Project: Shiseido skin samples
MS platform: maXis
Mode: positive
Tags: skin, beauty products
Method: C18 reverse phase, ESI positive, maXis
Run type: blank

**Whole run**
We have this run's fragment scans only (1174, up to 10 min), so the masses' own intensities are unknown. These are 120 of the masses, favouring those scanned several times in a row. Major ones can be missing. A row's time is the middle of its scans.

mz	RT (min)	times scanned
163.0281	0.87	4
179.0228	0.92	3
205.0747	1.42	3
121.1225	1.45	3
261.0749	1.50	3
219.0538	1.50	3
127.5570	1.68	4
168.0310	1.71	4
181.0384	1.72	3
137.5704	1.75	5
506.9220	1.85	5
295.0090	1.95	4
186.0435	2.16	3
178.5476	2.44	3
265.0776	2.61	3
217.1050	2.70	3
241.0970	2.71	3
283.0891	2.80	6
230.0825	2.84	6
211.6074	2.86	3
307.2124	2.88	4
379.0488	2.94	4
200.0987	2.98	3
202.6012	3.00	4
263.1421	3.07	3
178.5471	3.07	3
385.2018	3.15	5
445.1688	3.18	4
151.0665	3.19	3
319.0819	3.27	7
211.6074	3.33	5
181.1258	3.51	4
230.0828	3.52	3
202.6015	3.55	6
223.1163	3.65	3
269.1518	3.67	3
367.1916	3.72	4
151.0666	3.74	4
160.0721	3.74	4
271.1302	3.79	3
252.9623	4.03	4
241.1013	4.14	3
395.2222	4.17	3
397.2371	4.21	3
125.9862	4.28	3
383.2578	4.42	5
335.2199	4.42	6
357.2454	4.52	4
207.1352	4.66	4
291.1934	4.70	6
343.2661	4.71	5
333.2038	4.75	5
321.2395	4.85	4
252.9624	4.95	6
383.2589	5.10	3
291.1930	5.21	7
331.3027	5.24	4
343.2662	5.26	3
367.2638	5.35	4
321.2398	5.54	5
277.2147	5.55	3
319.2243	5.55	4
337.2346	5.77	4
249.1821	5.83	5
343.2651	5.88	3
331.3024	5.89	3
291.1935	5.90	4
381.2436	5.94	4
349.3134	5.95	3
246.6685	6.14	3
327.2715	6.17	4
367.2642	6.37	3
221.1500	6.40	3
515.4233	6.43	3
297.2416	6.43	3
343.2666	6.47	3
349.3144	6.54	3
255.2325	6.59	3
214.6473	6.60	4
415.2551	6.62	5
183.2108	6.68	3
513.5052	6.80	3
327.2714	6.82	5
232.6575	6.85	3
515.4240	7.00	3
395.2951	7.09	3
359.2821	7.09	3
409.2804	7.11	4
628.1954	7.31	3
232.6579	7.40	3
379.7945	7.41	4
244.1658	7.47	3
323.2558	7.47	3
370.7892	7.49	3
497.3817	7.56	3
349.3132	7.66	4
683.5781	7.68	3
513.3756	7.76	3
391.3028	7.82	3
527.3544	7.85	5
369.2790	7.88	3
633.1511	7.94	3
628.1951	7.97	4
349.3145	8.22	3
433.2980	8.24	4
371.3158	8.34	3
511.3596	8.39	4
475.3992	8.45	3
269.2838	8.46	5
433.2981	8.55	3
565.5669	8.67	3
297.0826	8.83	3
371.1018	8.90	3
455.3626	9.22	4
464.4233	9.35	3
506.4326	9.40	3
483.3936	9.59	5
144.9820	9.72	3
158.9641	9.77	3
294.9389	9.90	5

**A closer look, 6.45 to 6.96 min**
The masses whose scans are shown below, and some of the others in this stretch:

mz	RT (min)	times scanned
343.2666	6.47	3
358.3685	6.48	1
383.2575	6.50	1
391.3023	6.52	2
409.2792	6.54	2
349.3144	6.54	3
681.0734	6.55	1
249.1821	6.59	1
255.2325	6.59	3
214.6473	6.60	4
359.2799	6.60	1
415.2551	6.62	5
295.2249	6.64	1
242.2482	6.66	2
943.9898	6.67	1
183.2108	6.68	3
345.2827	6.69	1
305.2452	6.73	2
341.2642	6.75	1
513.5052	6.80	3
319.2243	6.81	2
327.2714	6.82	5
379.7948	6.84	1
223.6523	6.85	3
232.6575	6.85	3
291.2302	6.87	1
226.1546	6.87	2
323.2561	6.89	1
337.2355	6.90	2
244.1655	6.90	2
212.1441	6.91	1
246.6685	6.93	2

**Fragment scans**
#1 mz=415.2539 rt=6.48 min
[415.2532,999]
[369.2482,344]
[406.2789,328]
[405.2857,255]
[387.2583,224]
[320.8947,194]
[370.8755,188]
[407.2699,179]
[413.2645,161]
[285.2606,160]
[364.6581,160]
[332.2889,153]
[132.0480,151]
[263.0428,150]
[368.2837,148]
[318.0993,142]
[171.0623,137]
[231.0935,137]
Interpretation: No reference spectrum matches. No confident formula. Precursor loses CO to 387.2583, CH2O2 to 369.2482.

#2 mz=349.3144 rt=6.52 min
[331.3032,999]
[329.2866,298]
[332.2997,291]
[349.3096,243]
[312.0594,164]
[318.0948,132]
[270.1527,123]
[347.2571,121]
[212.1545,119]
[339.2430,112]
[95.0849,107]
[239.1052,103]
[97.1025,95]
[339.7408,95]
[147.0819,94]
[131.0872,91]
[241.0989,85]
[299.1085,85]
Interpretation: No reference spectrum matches. Formula candidates: C23H41O2+ 0.64. Assuming C23H41O2+: peaks explained: 331.3032 C23H39O+, 147.0819 C10H11O+, 131.0872 C10H11+, 97.1025 C7H13+, 95.0849 C7H11+. Precursor loses H2O to 331.3032.

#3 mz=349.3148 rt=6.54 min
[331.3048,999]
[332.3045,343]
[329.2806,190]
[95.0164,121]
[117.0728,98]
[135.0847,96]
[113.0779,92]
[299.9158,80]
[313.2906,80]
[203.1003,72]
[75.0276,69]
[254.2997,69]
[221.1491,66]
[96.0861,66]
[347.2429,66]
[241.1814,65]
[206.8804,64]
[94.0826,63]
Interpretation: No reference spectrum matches. No confident formula. Precursor loses H2O to 331.3048.

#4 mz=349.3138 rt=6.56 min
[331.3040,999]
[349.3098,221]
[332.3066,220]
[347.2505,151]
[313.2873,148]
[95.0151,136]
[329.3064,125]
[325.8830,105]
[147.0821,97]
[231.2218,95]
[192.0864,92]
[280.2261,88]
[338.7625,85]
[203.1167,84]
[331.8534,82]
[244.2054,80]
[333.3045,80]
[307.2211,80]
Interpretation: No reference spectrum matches. No confident formula. Precursor loses H2O to 331.3040, HF to 329.3064.

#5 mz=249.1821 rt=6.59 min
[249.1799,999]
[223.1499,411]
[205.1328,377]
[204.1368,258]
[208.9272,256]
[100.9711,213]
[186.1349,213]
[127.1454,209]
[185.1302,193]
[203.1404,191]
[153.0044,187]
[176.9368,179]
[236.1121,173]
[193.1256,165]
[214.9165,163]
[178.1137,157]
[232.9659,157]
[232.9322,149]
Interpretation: Ion formula C14H26NaO2+; adduct and structure open. This ion alone may not settle the call. Some main peaks are unassigned, so the spectrum may be mixed.

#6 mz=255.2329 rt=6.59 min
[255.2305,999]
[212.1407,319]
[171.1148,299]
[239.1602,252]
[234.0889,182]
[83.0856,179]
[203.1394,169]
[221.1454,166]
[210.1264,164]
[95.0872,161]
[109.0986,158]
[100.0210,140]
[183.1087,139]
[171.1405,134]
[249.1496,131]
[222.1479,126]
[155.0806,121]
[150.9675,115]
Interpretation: Tentative composition C16H31O2+. Some main peaks are unassigned, so the spectrum may be mixed.

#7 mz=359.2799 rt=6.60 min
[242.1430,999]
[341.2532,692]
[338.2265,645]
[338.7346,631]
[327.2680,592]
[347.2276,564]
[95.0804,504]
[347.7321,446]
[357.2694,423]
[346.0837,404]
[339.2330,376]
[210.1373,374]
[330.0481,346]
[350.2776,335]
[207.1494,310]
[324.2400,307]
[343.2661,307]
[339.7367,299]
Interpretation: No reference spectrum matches. No confident formula. Precursor loses H2O + NH3 to 324.2400.

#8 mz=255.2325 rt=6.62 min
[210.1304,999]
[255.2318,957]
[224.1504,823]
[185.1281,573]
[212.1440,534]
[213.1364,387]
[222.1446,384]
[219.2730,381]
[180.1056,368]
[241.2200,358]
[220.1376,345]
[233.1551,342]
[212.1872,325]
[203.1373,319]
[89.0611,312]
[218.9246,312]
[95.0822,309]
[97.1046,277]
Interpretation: Ion formula C16H31O2+; adduct and structure open. A better scan would help confirm this. Some main peaks are unassigned, so the spectrum may be mixed.

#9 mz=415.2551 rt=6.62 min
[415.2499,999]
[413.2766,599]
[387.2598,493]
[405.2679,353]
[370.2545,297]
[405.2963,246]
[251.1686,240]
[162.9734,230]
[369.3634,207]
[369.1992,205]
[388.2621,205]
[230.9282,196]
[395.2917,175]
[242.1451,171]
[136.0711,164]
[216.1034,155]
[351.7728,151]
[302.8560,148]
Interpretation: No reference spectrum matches. No confident formula. Precursor loses CO to 387.2598.

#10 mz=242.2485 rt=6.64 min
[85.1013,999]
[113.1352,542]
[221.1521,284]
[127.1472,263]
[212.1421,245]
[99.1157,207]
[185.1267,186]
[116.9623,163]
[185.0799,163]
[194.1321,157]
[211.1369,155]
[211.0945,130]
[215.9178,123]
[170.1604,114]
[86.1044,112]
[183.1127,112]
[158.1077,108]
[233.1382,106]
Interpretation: Tentative composition C15H32NO+. Some main peaks are unassigned, so the spectrum may be mixed.

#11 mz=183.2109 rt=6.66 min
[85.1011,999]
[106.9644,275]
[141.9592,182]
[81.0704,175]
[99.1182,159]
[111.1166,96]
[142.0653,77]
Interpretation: Tentative composition C13H27+.
Assigned peaks:
  m/z 111.1166 C8H15+ loss of C5H12
  m/z 99.1182 C7H15+ loss of C6H12
  m/z 85.1011 C6H13+ loss of C7H14

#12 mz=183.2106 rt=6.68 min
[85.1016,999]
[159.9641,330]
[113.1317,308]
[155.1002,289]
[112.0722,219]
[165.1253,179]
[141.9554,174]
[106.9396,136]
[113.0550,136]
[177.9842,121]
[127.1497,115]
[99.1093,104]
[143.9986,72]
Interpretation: Tentative composition C13H27+. A better scan would help confirm this.

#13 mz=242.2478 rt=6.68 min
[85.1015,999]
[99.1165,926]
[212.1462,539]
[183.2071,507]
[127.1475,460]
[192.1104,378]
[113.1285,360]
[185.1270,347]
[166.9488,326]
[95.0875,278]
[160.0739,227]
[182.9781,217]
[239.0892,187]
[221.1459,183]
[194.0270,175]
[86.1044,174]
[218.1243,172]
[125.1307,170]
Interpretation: Tentative composition C15H32NO+. Some main peaks are unassigned, so the spectrum may be mixed.

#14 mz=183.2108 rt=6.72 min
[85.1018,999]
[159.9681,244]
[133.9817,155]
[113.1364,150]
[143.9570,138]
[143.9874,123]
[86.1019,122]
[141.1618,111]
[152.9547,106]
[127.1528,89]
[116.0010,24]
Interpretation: Tentative composition C13H27+. A better scan would help confirm this. Some main peaks are unassigned, so the spectrum may be mixed.

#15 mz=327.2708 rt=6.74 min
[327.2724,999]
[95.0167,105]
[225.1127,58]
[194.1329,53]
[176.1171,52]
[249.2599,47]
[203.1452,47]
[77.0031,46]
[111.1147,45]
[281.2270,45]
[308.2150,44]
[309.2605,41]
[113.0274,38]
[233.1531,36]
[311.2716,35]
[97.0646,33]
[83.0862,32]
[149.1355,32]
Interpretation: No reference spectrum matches. No confident formula. Precursor loses H2O to 309.2605, C2H6O to 281.2270. By mass alone: 83.0862 C6H11+.

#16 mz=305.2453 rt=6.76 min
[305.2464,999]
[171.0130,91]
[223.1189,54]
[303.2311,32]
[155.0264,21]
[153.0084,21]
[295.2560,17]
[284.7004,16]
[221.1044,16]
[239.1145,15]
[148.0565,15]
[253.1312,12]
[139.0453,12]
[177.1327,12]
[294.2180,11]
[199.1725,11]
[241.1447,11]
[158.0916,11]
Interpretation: Tentative composition C18H34NaO2+. This ion alone may not settle the call.

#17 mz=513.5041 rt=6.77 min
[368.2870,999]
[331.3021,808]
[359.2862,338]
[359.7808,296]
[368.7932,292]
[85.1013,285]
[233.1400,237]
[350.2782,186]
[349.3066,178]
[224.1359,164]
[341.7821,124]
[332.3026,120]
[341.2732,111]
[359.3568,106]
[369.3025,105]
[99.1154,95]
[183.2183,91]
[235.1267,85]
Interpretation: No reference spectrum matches. No confident formula. By mass alone: 99.1154 C7H15+, 85.1013 C6H13+.

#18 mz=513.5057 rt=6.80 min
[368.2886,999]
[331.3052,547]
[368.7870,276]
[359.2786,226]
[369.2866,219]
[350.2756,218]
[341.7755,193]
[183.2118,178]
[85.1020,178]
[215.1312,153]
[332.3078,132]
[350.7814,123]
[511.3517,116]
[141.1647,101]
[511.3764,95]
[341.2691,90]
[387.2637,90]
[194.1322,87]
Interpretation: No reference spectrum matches. No confident formula. By mass alone: 141.1647 C10H21+, 85.1020 C6H13+.

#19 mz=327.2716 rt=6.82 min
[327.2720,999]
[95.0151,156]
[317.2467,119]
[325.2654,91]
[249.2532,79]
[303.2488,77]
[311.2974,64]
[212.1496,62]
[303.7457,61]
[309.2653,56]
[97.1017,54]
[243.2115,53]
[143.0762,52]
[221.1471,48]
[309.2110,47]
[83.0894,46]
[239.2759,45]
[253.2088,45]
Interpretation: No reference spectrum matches. No confident formula. By mass alone: 97.1017 C7H13+.

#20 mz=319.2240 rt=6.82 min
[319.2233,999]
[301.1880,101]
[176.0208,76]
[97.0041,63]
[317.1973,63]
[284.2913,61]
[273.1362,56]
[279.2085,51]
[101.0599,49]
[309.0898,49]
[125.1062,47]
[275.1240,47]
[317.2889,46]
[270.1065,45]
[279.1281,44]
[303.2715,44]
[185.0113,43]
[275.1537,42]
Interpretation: Ion formula C18H32NaO3+; adduct and structure open. This ion alone may not settle the call.

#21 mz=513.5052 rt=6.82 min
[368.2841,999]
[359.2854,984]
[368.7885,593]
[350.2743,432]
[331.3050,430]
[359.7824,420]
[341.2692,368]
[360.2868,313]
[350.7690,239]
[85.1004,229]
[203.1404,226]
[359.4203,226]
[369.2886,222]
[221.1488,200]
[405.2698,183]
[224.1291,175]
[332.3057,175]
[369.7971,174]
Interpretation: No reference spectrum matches. No confident formula. By mass alone: 85.1004 C6H13+.

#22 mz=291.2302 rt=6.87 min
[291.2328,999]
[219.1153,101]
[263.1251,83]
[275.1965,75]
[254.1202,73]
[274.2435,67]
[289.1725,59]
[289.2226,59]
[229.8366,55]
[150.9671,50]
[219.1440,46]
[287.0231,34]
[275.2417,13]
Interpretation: Tentative composition C17H32NaO2+. This ion alone may not settle the call.

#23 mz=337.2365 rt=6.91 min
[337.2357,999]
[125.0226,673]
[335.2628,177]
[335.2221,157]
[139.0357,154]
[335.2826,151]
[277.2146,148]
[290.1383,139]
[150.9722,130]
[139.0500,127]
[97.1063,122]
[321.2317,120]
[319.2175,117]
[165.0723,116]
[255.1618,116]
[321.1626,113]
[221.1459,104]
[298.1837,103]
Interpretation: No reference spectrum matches. Formula candidates: C20H33O4+ 0.13. Precursor loses C2H4O2 to 277.2146.

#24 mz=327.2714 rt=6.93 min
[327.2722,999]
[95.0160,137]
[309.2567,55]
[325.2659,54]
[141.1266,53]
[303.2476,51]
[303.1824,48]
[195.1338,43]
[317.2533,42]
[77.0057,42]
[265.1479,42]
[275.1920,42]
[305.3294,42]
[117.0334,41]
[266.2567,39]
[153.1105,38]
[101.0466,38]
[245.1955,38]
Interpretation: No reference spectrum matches. No confident formula.

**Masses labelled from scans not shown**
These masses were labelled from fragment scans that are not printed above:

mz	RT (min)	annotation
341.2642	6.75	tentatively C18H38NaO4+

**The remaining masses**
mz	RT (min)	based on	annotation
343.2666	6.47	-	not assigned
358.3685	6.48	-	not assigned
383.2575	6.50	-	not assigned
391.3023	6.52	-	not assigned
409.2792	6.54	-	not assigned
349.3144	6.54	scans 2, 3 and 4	not assigned
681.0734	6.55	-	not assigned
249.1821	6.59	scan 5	probably C14H26NaO2+ (the spectrum may be mixed)
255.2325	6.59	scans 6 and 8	tentatively C16H31O2+ (the spectrum may be mixed)
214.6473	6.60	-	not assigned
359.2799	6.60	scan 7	not assigned
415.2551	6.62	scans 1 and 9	not assigned
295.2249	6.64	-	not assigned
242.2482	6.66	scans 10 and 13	tentatively C15H32NO+ (the spectrum may be mixed)
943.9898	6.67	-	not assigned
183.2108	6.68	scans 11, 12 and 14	tentatively C13H27+
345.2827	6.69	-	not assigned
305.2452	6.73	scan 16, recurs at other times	tentatively C18H34NaO2+ (perhaps background, or a peak's tail)
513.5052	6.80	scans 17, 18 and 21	not assigned
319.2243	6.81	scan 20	probably C18H32NaO3+
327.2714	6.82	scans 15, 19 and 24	not assigned
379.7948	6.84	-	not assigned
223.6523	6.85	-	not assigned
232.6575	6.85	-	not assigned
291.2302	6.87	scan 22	tentatively C17H32NaO2+
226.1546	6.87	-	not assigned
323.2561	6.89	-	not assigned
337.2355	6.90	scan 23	not assigned
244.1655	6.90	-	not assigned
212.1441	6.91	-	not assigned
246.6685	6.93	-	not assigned